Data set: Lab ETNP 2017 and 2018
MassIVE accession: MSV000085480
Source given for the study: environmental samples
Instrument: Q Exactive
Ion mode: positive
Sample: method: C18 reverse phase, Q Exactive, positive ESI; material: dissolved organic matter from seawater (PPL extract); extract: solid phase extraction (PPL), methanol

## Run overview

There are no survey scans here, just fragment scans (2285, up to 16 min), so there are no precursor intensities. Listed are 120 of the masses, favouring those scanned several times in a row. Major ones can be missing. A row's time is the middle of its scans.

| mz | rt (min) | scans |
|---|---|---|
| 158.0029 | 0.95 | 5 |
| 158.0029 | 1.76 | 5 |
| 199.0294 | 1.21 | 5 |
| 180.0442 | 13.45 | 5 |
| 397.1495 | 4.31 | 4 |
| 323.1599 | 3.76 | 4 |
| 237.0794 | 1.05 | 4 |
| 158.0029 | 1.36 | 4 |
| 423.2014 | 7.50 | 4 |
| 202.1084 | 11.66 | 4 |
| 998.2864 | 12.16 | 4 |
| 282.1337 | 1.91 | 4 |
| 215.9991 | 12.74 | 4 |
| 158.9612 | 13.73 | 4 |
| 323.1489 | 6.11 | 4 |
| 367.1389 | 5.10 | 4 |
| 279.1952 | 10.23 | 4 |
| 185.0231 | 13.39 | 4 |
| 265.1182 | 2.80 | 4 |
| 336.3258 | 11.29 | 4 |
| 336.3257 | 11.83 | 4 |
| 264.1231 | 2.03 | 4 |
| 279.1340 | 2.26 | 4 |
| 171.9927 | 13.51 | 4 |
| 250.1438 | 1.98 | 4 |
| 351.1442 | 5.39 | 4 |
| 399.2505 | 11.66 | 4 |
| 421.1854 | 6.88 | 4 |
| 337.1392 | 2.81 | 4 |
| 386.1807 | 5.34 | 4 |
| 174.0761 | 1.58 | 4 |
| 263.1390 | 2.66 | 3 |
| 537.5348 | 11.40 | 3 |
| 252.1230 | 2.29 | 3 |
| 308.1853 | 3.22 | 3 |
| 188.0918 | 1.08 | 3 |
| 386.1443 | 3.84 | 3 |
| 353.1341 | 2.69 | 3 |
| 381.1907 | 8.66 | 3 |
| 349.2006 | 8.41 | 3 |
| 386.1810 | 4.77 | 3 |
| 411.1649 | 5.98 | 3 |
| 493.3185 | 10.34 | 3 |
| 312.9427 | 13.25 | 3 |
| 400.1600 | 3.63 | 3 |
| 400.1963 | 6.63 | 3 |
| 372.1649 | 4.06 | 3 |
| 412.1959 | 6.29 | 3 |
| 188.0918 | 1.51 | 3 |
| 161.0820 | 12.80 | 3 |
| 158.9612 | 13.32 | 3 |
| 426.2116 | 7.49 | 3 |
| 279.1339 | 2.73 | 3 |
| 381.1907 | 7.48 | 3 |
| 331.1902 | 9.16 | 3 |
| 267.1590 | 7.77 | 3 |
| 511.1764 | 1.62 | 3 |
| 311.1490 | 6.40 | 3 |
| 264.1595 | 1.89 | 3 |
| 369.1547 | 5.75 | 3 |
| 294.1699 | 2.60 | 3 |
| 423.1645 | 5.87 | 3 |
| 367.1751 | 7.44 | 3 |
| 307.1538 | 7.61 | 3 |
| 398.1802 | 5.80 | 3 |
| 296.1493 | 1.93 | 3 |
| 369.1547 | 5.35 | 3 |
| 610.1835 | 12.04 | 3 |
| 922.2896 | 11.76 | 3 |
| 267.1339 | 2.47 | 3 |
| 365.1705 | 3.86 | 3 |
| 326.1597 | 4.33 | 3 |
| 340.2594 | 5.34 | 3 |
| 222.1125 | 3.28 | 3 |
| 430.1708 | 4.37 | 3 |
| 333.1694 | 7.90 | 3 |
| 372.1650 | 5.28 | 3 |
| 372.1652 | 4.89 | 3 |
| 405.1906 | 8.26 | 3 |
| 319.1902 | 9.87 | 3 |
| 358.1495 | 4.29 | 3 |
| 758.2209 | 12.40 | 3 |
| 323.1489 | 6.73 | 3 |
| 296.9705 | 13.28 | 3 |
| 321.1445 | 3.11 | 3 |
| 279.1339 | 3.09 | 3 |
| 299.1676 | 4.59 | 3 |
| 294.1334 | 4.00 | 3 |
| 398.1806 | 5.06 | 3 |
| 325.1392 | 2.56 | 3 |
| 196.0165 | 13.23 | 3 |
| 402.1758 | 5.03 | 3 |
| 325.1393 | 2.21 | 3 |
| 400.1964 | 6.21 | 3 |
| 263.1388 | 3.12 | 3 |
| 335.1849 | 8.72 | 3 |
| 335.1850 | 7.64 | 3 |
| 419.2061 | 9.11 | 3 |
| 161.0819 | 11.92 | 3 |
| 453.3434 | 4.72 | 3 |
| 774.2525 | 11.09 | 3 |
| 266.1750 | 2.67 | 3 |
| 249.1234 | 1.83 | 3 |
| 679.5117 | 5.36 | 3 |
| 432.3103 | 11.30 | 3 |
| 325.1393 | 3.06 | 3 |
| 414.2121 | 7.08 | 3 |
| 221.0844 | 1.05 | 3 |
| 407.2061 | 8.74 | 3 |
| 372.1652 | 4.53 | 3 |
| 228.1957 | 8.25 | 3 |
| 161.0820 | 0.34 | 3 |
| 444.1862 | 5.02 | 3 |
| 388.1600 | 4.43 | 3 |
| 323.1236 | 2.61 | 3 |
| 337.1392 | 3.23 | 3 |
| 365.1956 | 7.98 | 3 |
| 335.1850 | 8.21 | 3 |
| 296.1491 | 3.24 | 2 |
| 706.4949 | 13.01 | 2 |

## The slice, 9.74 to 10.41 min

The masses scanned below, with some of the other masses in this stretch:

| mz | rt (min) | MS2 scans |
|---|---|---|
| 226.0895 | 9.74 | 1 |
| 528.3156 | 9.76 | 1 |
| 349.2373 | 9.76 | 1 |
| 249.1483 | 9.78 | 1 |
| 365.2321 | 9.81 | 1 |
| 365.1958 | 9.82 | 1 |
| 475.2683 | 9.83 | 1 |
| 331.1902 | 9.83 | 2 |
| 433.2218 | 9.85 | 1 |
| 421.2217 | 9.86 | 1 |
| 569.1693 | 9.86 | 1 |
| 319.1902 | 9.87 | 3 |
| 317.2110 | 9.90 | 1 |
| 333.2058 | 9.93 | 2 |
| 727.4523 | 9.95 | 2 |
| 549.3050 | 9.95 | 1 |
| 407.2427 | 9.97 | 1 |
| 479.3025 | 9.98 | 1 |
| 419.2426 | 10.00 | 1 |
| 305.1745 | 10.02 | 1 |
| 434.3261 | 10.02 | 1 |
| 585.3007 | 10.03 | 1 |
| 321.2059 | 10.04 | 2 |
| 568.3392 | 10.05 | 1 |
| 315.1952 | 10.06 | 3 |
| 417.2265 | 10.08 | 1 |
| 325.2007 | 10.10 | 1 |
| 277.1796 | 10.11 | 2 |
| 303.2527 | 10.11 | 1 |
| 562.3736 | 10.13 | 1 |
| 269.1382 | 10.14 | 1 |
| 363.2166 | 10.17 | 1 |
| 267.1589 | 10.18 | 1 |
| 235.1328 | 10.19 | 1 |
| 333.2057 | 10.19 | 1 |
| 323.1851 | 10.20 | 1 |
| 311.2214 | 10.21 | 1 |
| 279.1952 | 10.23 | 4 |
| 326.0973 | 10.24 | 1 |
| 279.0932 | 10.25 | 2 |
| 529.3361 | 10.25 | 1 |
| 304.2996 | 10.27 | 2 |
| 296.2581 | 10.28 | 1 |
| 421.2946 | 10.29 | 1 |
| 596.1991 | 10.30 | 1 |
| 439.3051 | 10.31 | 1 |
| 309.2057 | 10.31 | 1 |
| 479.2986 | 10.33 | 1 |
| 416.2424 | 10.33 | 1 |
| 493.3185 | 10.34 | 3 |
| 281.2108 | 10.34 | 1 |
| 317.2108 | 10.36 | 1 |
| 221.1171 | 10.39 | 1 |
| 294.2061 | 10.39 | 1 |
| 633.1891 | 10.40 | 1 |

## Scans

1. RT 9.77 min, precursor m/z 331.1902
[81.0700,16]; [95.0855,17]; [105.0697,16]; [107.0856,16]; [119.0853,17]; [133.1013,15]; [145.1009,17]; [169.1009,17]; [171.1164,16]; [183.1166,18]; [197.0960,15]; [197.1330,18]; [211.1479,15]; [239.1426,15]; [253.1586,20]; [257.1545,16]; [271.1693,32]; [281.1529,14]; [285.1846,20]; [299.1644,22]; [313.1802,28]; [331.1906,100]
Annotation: Ion formula C20H27O4+; adduct and structure open. Confidence 1.00.
Fragment ions: 81.0700 C6H9+ | 95.0855 C7H11+ | 105.0697 C8H9+ | 107.0856 C8H11+ | 119.0853 C9H11+ | 133.1013 C10H13+ | 145.1009 C11H13+ | 169.1009 C13H13+ | 171.1164 C13H15+ | 183.1166 C14H15+ | 197.0960 C14H13O+ | 197.1330 C15H17+ | 211.1479 C16H19+ | 239.1426 C17H19O+ loss of C3H8O3 | 253.1586 C18H21O+ loss of C2H6O3 | 257.1545 C17H21O2+ loss of C3H6O2 | 271.1693 C18H23O2+ loss of C2H4O2 | 281.1529 C19H21O2+ | 285.1846 C19H25O2+ loss of CH2O2 | 299.1644 C19H23O3+ loss of CH4O | 313.1802 C20H25O3+ loss of H2O | 331.1906 C20H27O4+ (precursor)

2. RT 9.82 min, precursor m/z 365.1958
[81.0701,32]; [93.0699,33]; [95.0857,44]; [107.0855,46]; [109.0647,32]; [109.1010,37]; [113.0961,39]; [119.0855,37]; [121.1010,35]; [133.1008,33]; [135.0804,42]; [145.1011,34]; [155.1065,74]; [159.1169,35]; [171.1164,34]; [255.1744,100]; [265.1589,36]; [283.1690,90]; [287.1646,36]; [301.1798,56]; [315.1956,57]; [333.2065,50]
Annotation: Ion formula C20H29O6+; adduct and structure open. Confidence 1.00.
Fragment ions: 81.0701 C6H9+ | 93.0699 C7H9+ | 95.0857 C7H11+ | 107.0855 C8H11+ | 109.0647 C7H9O+ | 109.1010 C8H13+ | 113.0961 C7H13O+ | 119.0855 C9H11+ | 121.1010 C9H13+ | 133.1008 C10H13+ | 135.0804 C9H11O+ | 145.1011 C11H13+ | 155.1065 C9H15O2+ | 159.1169 C12H15+ | 171.1164 C13H15+ | 255.1744 C18H23O+ | 265.1589 C19H21O+ | 283.1690 C19H23O2+ | 287.1646 C18H23O3+ loss of C2H6O3 | 301.1798 C19H25O3+ loss of CH2O2 + H2O

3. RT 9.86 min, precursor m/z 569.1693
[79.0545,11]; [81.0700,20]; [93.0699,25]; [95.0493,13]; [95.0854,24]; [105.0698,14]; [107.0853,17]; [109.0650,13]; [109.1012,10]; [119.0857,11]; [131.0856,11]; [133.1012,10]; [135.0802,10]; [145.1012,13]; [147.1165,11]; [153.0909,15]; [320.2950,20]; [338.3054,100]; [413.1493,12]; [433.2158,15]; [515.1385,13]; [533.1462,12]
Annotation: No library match. Formula: undetermined. Neutral losses: 3 H2O to 515.1385. Fragments with one fitting formula: 153.0909 C9H13O2+, 147.1165 C11H15+, 145.1012 C11H13+, 135.0802 C9H11O+, 133.1012 C10H13+, 131.0856 C10H11+, 119.0857 C9H11+, 109.1012 C8H13+, 109.0650 C7H9O+, 107.0853 C8H11+, 105.0698 C8H9+, 95.0854 C7H11+, 95.0493 C6H7O+, 93.0699 C7H9+, 81.0700 C6H9+, 79.0545 C6H7+.

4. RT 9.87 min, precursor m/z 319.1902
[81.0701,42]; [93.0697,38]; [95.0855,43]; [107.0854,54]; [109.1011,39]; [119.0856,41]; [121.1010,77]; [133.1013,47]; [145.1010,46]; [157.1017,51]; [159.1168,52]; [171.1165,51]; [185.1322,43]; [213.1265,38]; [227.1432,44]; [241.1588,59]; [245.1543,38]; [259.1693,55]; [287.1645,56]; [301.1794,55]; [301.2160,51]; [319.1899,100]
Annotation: Ion formula C19H27O4+; adduct and structure open. Confidence 1.00.
Fragment ions: 81.0701 C6H9+ | 93.0697 C7H9+ | 95.0855 C7H11+ | 107.0854 C8H11+ | 109.1011 C8H13+ | 119.0856 C9H11+ | 121.1010 C9H13+ | 133.1013 C10H13+ | 145.1010 C11H13+ | 157.1017 C12H13+ | 159.1168 C12H15+ | 171.1165 C13H15+ | 185.1322 C14H17+ | 213.1265 C15H17O+ | 227.1432 C16H19O+ loss of C3H8O3 | 241.1588 C17H21O+ loss of C2H6O3 | 245.1543 C16H21O2+ loss of C3H6O2 | 259.1693 C17H23O2+ loss of C2H4O2 | 287.1645 C18H23O3+ loss of CH4O | 301.1794 C19H25O3+ loss of H2O | 319.1899 C19H27O4+ (precursor)

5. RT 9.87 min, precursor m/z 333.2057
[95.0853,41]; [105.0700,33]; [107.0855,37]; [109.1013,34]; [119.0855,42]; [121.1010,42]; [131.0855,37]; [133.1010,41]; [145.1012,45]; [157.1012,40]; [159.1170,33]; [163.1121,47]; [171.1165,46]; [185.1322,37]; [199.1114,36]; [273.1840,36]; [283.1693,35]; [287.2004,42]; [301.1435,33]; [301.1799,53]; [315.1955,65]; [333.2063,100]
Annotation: Ion formula C20H29O4+; adduct and structure open. Confidence 1.00.
Fragment ions: 95.0853 C7H11+ | 105.0700 C8H9+ | 107.0855 C8H11+ | 109.1013 C8H13+ | 119.0855 C9H11+ | 121.1010 C9H13+ | 131.0855 C10H11+ | 133.1010 C10H13+ | 145.1012 C11H13+ | 157.1012 C12H13+ | 159.1170 C12H15+ | 163.1121 C11H15O+ | 171.1165 C13H15+ | 185.1322 C14H17+ | 199.1114 C14H15O+ | 273.1840 C18H25O2+ loss of C2H4O2 | 283.1693 C19H23O2+ | 287.2004 C19H27O2+ loss of CH2O2 | 301.1799 C19H25O3+ loss of CH4O | 315.1955 C20H27O3+ loss of H2O | 333.2063 C20H29O4+ (precursor)

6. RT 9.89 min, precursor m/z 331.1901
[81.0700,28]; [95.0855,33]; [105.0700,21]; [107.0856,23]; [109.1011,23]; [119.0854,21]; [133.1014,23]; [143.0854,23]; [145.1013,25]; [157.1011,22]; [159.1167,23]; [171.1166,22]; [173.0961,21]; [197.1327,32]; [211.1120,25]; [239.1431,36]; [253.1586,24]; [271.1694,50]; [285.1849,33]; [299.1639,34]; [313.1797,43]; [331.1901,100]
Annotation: Ion formula C20H27O4+; adduct and structure open. Confidence 1.00.
Fragment ions: 81.0700 C6H9+ | 95.0855 C7H11+ | 105.0700 C8H9+ | 107.0856 C8H11+ | 109.1011 C8H13+ | 119.0854 C9H11+ | 133.1014 C10H13+ | 143.0854 C11H11+ | 145.1013 C11H13+ | 157.1011 C12H13+ | 159.1167 C12H15+ | 171.1166 C13H15+ | 173.0961 C12H13O+ | 197.1327 C15H17+ | 211.1120 C15H15O+ | 239.1431 C17H19O+ loss of C3H8O3 | 253.1586 C18H21O+ loss of C2H6O3 | 271.1694 C18H23O2+ loss of C2H4O2 | 285.1849 C19H25O2+ loss of CH2O2 | 299.1639 C19H23O3+ loss of CH4O | 313.1797 C20H25O3+ loss of H2O | 331.1901 C20H27O4+ (precursor)

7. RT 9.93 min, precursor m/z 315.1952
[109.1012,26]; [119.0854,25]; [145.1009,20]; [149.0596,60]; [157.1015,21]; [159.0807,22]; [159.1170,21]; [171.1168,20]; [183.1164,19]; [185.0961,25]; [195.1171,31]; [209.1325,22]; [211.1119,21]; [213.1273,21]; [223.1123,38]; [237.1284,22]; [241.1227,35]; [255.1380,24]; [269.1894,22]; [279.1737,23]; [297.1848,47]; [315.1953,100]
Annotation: Ion formula C20H27O3+; adduct and structure open. Confidence 1.00.
Fragment ions: 109.1012 C8H13+ | 119.0854 C9H11+ | 145.1009 C11H13+ | 149.0596 C9H9O2+ | 157.1015 C12H13+ | 159.0807 C11H11O+ | 159.1170 C12H15+ | 171.1168 C13H15+ | 183.1164 C14H15+ | 185.0961 C13H13O+ | 195.1171 C15H15+ | 209.1325 C16H17+ | 211.1119 C15H15O+ | 213.1273 C15H17O+ | 241.1227 C16H17O2+ loss of C4H10O | 255.1380 C17H19O2+ loss of C3H8O | 269.1894 C19H25O+ loss of CH2O2 | 279.1737 C20H23O+ loss of 2 H2O | 297.1848 C20H25O2+ loss of H2O | 315.1953 C20H27O3+ (precursor)

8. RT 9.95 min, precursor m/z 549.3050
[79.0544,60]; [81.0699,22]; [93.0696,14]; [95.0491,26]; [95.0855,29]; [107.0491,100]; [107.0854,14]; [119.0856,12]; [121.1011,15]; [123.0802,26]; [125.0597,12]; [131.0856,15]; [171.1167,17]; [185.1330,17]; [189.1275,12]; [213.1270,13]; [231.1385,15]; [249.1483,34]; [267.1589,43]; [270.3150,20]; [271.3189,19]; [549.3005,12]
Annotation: Ion formula C30H45O9+; adduct and structure open. Confidence 0.99.
Fragment ions: 79.0544 C6H7+ | 81.0699 C6H9+ | 93.0696 C7H9+ | 95.0491 C6H7O+ | 95.0855 C7H11+ | 107.0491 C7H7O+ | 107.0854 C8H11+ | 119.0856 C9H11+ | 121.1011 C9H13+ | 123.0802 C8H11O+ | 125.0597 C7H9O2+ | 131.0856 C10H11+ | 171.1167 C13H15+ | 185.1330 C14H17+ | 189.1275 C13H17O+ | 213.1270 C15H17O+ | 231.1385 C15H19O2+ | 249.1483 C15H21O3+ | 267.1589 C15H23O4+ | 549.3005 C30H45O9+ (precursor)

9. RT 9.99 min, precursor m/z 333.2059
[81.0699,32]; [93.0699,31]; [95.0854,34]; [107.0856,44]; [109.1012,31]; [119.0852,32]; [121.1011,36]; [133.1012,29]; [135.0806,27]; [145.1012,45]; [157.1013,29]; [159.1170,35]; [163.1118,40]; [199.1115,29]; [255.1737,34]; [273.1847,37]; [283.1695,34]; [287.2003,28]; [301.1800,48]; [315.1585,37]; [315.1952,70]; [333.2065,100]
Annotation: Ion formula C20H29O4+; adduct and structure open. Confidence 1.00.
Fragment ions: 81.0699 C6H9+ | 93.0699 C7H9+ | 95.0854 C7H11+ | 107.0856 C8H11+ | 109.1012 C8H13+ | 119.0852 C9H11+ | 121.1011 C9H13+ | 133.1012 C10H13+ | 135.0806 C9H11O+ | 145.1012 C11H13+ | 157.1013 C12H13+ | 159.1170 C12H15+ | 163.1118 C11H15O+ | 199.1115 C14H15O+ | 255.1737 C18H23O+ loss of C2H6O3 | 273.1847 C18H25O2+ loss of C2H4O2 | 283.1695 C19H23O2+ | 287.2003 C19H27O2+ loss of CH2O2 | 301.1800 C19H25O3+ loss of CH4O | 315.1952 C20H27O3+ loss of H2O | 333.2065 C20H29O4+ (precursor)

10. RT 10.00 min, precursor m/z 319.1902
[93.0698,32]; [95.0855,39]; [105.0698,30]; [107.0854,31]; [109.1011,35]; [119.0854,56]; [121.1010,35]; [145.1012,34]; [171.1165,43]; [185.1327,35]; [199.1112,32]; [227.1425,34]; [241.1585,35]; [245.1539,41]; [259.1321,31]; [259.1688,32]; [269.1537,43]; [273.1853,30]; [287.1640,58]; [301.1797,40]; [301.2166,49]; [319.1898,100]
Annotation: Ion formula C19H27O4+; adduct and structure open. Confidence 1.00.
Fragment ions: 93.0698 C7H9+ | 95.0855 C7H11+ | 105.0698 C8H9+ | 107.0854 C8H11+ | 109.1011 C8H13+ | 119.0854 C9H11+ | 121.1010 C9H13+ | 145.1012 C11H13+ | 171.1165 C13H15+ | 185.1327 C14H17+ | 199.1112 C14H15O+ | 227.1425 C16H19O+ loss of C3H8O3 | 241.1585 C17H21O+ loss of C2H6O3 | 245.1539 C16H21O2+ loss of C3H6O2 | 259.1321 C16H19O3+ loss of C3H8O | 259.1688 C17H23O2+ loss of C2H4O2 | 269.1537 C18H21O2+ | 273.1853 C18H25O2+ loss of CH2O2 | 287.1640 C18H23O3+ loss of CH4O | 301.1797 C19H25O3+ loss of H2O | 319.1898 C19H27O4+ (precursor)

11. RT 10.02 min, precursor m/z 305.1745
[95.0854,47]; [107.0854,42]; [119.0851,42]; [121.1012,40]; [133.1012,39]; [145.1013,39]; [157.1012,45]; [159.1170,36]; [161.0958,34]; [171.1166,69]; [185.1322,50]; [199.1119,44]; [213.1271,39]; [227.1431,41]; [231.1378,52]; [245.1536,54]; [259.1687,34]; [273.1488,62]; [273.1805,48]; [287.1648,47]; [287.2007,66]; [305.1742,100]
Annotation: Ion formula C18H25O4+; adduct and structure open. Confidence 1.00.
Fragment ions: 95.0854 C7H11+ | 107.0854 C8H11+ | 119.0851 C9H11+ | 121.1012 C9H13+ | 133.1012 C10H13+ | 145.1013 C11H13+ | 157.1012 C12H13+ | 159.1170 C12H15+ | 161.0958 C11H13O+ | 171.1166 C13H15+ | 185.1322 C14H17+ | 199.1119 C14H15O+ | 213.1271 C15H17O+ loss of C3H8O3 | 227.1431 C16H19O+ loss of C2H6O3 | 231.1378 C15H19O2+ loss of C3H6O2 | 245.1536 C16H21O2+ loss of C2H4O2 | 259.1687 C17H23O2+ loss of CH2O2 | 273.1488 C17H21O3+ loss of CH4O | 287.1648 C18H23O3+ loss of H2O | 305.1742 C18H25O4+ (precursor)

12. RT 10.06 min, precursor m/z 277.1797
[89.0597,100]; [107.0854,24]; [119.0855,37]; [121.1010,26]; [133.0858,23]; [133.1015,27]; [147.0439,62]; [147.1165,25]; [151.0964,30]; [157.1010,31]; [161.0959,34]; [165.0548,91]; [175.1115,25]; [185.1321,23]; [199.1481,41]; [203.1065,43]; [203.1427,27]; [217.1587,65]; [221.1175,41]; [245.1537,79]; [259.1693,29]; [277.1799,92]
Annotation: Ion C17H25O3+, likely [M+H]+ of C17H24O3; structure open. Confidence 0.91.
Chance of each structure for C17H24O3 [M+H]+: 3,5-Di-tert-butyl-4-hydroxycinnamic acid, (E)-, CC(C)(C)c1cc(C=CC(=O)O)cc(C(C)(C)C)c1O 0.16 | not listed 0.84
Fragment ions: 107.0854 C8H11+ | 119.0855 C9H11+ | 121.1010 C9H13+ | 133.1015 C10H13+ | 147.0439 C9H7O2+ | 147.1165 C11H15+ | 157.1010 C12H13+ | 161.0959 C11H13O+ | 165.0548 C9H9O3+ | 175.1115 C12H15O+ | 185.1321 C14H17+ loss of C3H8O3 | 199.1481 C15H19+ loss of C2H6O3 | 203.1065 C13H15O2+ loss of C4H10O | 203.1427 C14H19O+ loss of C3H6O2 | 217.1587 C15H21O+ loss of C2H4O2 | 221.1175 C13H17O3+ loss of C4H8 | 245.1537 C16H21O2+ loss of CH4O | 259.1693 C17H23O2+ loss of H2O | 277.1799 C17H25O3+ (precursor)

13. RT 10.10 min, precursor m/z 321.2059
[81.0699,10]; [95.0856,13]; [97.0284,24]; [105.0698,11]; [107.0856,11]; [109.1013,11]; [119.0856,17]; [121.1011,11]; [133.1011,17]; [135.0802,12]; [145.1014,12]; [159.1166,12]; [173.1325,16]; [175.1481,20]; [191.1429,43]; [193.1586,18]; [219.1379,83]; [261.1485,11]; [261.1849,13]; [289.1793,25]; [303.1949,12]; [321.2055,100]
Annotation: Ion formula C19H29O4+; adduct and structure open. Confidence 1.00.
Fragment ions: 81.0699 C6H9+ | 95.0856 C7H11+ | 97.0284 C5H5O2+ | 105.0698 C8H9+ | 107.0856 C8H11+ | 109.1013 C8H13+ | 119.0856 C9H11+ | 121.1011 C9H13+ | 133.1011 C10H13+ | 135.0802 C9H11O+ | 145.1014 C11H13+ | 159.1166 C12H15+ | 173.1325 C13H17+ | 175.1481 C13H19+ | 191.1429 C13H19O+ | 193.1586 C13H21O+ | 219.1379 C14H19O2+ | 261.1485 C16H21O3+ loss of C3H8O | 261.1849 C17H25O2+ loss of C2H4O2 | 289.1793 C18H25O3+ loss of CH4O | 303.1949 C19H27O3+ loss of H2O | 321.2055 C19H29O4+ (precursor)

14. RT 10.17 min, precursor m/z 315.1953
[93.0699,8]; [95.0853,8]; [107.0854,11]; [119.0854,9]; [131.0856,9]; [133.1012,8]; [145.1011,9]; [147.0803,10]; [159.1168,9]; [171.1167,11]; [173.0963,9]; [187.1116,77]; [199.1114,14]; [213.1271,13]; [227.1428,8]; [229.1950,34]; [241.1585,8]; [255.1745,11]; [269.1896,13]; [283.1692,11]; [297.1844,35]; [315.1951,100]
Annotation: Ion formula C20H27O3+; adduct and structure open. Confidence 1.00. Likely class: Prenol lipids.
Fragment ions: 93.0699 C7H9+ | 95.0853 C7H11+ | 107.0854 C8H11+ | 119.0854 C9H11+ | 131.0856 C10H11+ | 133.1012 C10H13+ | 145.1011 C11H13+ | 147.0803 C10H11O+ | 159.1168 C12H15+ | 171.1167 C13H15+ | 173.0963 C12H13O+ | 187.1116 C13H15O+ | 199.1114 C14H15O+ | 213.1271 C15H17O+ | 227.1428 C16H19O+ loss of C4H8O2 | 229.1950 C17H25+ loss of C3H2O3 | 241.1585 C17H21O+ loss of C3H6O2 | 255.1745 C18H23O+ loss of C2H4O2 | 269.1896 C19H25O+ loss of CH2O2 | 283.1692 C19H23O2+ loss of CH4O | 297.1844 C20H25O2+ loss of H2O | 315.1951 C20H27O3+ (precursor)

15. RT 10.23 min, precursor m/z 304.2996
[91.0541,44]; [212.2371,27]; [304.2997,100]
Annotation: Benzododecinium, CCCCCCCCCCCC[N+](C)(C)Cc1ccccc1 or a close isomer (C21H38N, [M]+). Confidence 0.97. Likely class: Benzene and substituted derivatives.
Fragment ions: 91.0541 C7H7+ | 212.2371 C14H30N+ loss of C7H8 | 304.2997 C21H38N+ (precursor)

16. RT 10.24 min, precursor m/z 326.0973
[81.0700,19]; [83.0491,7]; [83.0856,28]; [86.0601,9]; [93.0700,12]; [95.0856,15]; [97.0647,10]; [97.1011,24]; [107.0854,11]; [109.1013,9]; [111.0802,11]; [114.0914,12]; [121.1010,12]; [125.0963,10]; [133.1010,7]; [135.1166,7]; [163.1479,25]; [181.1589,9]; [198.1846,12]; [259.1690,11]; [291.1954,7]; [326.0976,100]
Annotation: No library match. Formula: undetermined. Fragments with one fitting formula: 133.1010 C10H13+, 125.0963 C8H13O+, 121.1010 C9H13+, 114.0914 C6H12NO+, 111.0802 C7H11O+, 109.1013 C8H13+, 107.0854 C8H11+, 97.1011 C7H13+, 97.0647 C6H9O+, 95.0856 C7H11+, 93.0700 C7H9+, 86.0601 C4H8NO+, 83.0856 C6H11+, 83.0491 C5H7O+, 81.0700 C6H9+.

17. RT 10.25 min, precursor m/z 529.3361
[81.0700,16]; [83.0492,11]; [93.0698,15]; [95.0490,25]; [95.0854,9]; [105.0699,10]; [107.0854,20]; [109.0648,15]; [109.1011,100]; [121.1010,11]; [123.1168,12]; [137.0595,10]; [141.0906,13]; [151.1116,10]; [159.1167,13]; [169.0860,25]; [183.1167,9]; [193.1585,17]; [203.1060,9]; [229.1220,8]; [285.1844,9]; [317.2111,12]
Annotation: Ion formula C28H49O9+; adduct and structure open. This ion alone may not settle the call. Confidence 0.92.
Fragment ions: 81.0700 C6H9+ | 83.0492 C5H7O+ | 93.0698 C7H9+ | 95.0490 C6H7O+ | 95.0854 C7H11+ | 105.0699 C8H9+ | 107.0854 C8H11+ | 109.0648 C7H9O+ | 109.1011 C8H13+ | 121.1010 C9H13+ | 123.1168 C9H15+ | 137.0595 C8H9O2+ | 141.0906 C8H13O2+ | 151.1116 C10H15O+ | 159.1167 C12H15+ | 169.0860 C9H13O3+ | 183.1167 C14H15+ | 193.1585 C13H21O+ | 203.1060 C13H15O2+ | 229.1220 C15H17O2+ | 285.1844 C19H25O2+

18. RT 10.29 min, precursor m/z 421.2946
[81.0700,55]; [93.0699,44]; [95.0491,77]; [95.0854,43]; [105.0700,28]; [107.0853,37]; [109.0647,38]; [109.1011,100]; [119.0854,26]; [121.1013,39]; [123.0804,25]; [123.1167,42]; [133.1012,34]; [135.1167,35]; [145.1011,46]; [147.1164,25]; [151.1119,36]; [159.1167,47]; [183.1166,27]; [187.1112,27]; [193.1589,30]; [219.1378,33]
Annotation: Ion formula C25H41O5+; adduct and structure open. Confidence 1.00. Likely class: Prenol lipids.
Fragment ions: 81.0700 C6H9+ | 93.0699 C7H9+ | 95.0491 C6H7O+ | 95.0854 C7H11+ | 105.0700 C8H9+ | 107.0853 C8H11+ | 109.0647 C7H9O+ | 109.1011 C8H13+ | 119.0854 C9H11+ | 121.1013 C9H13+ | 123.0804 C8H11O+ | 123.1167 C9H15+ | 133.1012 C10H13+ | 135.1167 C10H15+ | 145.1011 C11H13+ | 147.1164 C11H15+ | 151.1119 C10H15O+ | 159.1167 C12H15+ | 183.1166 C14H15+ | 187.1112 C13H15O+ | 193.1589 C13H21O+ | 219.1378 C14H19O2+

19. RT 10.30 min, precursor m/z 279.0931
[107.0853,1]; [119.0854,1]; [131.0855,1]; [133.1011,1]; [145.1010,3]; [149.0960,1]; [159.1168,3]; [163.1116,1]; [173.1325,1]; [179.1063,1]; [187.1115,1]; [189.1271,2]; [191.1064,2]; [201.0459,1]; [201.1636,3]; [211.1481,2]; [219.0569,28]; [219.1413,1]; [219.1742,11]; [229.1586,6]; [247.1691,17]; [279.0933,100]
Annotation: Ion formula C18H16OP+; adduct and structure open.

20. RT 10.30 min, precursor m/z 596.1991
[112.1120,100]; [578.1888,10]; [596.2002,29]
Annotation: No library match. Formula: undetermined. Neutral losses: H2O to 578.1888. Fragments with one fitting formula: 112.1120 C7H14N+.

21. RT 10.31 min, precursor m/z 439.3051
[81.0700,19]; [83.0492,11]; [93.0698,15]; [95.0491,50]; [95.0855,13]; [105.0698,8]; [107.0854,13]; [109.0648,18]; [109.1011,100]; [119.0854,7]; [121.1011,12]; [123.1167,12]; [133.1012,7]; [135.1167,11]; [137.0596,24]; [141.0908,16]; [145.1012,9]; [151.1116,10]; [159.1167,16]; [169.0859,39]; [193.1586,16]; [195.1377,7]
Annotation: Ion formula C25H43O6+; adduct and structure open. Confidence 0.99.
Fragment ions: 81.0700 C6H9+ | 83.0492 C5H7O+ | 93.0698 C7H9+ | 95.0491 C6H7O+ | 95.0855 C7H11+ | 105.0698 C8H9+ | 107.0854 C8H11+ | 109.0648 C7H9O+ | 109.1011 C8H13+ | 119.0854 C9H11+ | 121.1011 C9H13+ | 123.1167 C9H15+ | 133.1012 C10H13+ | 135.1167 C10H15+ | 137.0596 C8H9O2+ | 141.0908 C8H13O2+ | 145.1012 C11H13+ | 151.1116 C10H15O+ | 159.1167 C12H15+ | 169.0859 C9H13O3+ | 193.1586 C13H21O+ | 195.1377 C12H19O2+

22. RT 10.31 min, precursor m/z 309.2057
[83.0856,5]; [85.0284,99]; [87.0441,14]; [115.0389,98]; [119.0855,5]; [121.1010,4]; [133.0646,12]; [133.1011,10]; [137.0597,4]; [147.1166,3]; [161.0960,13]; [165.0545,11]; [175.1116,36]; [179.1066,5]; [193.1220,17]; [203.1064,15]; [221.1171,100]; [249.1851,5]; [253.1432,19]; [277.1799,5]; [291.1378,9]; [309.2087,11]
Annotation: Ion C18H29O4+, likely [M+H]+ of C18H28O4; structure open. Confidence 0.83.
Fragment ions: 83.0856 C6H11+ | 85.0284 C4H5O2+ | 87.0441 C4H7O2+ | 115.0389 C5H7O3+ | 119.0855 C9H11+ | 133.0646 C9H9O+ | 133.1011 C10H13+ | 161.0960 C11H13O+ | 165.0545 C9H9O3+ | 175.1116 C12H15O+ | 179.1066 C11H15O2+ | 193.1220 C12H17O2+ | 221.1171 C13H17O3+ loss of C5H12O | 249.1851 C16H25O2+ loss of C2H4O2 | 253.1432 C14H21O4+ loss of C4H8 | 277.1799 C17H25O3+ loss of CH4O | 309.2087 C18H29O4+ (precursor)

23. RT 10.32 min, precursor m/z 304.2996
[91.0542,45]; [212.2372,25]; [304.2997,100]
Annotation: Benzododecinium, CCCCCCCCCCCC[N+](C)(C)Cc1ccccc1 or a close isomer (C21H38N, [M]+). Confidence 0.97. Likely class: Benzene and substituted derivatives.
Fragment ions: 91.0542 C7H7+ | 212.2372 C14H30N+ loss of C7H8 | 304.2997 C21H38N+ (precursor)

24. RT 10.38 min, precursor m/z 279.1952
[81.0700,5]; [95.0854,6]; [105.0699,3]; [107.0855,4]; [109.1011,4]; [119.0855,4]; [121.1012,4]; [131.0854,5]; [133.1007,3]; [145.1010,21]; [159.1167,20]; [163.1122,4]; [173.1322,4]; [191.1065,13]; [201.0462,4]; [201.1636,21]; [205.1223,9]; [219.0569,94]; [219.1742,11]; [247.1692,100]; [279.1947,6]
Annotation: Ion formula C17H27O3+; adduct and structure open. Confidence 1.00.
Fragment ions: 81.0700 C6H9+ | 95.0854 C7H11+ | 107.0855 C8H11+ | 119.0855 C9H11+ | 121.1012 C9H13+ | 131.0854 C10H11+ | 145.1010 C11H13+ | 159.1167 C12H15+ | 173.1322 C13H17+ | 191.1065 C12H15O2+ loss of C5H12O | 201.1636 C15H21+ loss of C2H6O3 | 205.1223 C13H17O2+ loss of C4H10O | 219.1742 C15H23O+ loss of C2H4O2 | 247.1692 C16H23O2+ loss of CH4O | 279.1947 C17H27O3+ (precursor)

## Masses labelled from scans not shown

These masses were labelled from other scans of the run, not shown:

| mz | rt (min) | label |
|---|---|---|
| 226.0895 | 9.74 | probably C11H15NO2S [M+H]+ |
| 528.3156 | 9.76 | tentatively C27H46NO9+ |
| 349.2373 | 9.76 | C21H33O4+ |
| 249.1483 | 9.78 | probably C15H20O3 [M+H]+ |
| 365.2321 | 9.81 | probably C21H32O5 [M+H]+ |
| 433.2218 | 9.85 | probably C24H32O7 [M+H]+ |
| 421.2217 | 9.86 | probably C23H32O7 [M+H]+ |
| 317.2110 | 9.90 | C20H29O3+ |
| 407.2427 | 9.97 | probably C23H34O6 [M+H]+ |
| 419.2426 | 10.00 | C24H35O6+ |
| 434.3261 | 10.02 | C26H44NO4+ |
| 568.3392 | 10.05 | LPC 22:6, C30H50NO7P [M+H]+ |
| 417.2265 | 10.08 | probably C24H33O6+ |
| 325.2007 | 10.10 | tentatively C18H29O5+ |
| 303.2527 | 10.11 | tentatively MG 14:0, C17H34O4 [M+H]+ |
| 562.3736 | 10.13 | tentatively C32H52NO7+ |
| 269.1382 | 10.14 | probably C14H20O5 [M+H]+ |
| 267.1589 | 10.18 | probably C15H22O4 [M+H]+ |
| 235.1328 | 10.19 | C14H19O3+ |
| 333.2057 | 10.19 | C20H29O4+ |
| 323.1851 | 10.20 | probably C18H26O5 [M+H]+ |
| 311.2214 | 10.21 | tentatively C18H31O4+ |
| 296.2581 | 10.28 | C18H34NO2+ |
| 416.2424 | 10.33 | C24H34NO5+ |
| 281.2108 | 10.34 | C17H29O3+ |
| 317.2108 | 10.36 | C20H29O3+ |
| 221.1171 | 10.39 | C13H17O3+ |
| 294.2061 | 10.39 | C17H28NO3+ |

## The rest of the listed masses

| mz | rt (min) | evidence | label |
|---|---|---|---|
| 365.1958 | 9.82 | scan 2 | C20H29O6+ |
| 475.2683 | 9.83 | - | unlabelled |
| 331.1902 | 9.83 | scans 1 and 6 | C20H27O4+ |
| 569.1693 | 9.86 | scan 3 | unlabelled |
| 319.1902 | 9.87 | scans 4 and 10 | C19H27O4+ |
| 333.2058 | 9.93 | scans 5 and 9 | C20H29O4+ |
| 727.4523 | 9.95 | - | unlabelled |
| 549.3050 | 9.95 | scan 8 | C30H45O9+ |
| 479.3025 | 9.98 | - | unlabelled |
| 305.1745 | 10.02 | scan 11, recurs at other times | C18H25O4+ (perhaps background, or a peak's tail) |
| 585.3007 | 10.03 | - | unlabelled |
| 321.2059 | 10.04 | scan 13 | C19H29O4+ |
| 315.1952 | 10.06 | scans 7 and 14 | C20H27O3+ |
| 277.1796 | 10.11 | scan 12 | probably C17H24O3 [M+H]+ |
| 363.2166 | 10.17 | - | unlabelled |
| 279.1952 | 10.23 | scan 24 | C17H27O3+ |
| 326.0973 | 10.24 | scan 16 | unlabelled |
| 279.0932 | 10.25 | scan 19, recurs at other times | probably C18H16OP+ (perhaps background, or a peak's tail) |
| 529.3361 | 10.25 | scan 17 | probably C28H49O9+ |
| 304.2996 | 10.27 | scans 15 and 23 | Benzododecinium or an isomer, C21H38N [M]+, usually a lab contaminant |
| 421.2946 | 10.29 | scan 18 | C25H41O5+ |
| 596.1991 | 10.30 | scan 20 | unlabelled |
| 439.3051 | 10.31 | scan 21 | C25H43O6+ |
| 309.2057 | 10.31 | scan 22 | probably C18H28O4 [M+H]+ |
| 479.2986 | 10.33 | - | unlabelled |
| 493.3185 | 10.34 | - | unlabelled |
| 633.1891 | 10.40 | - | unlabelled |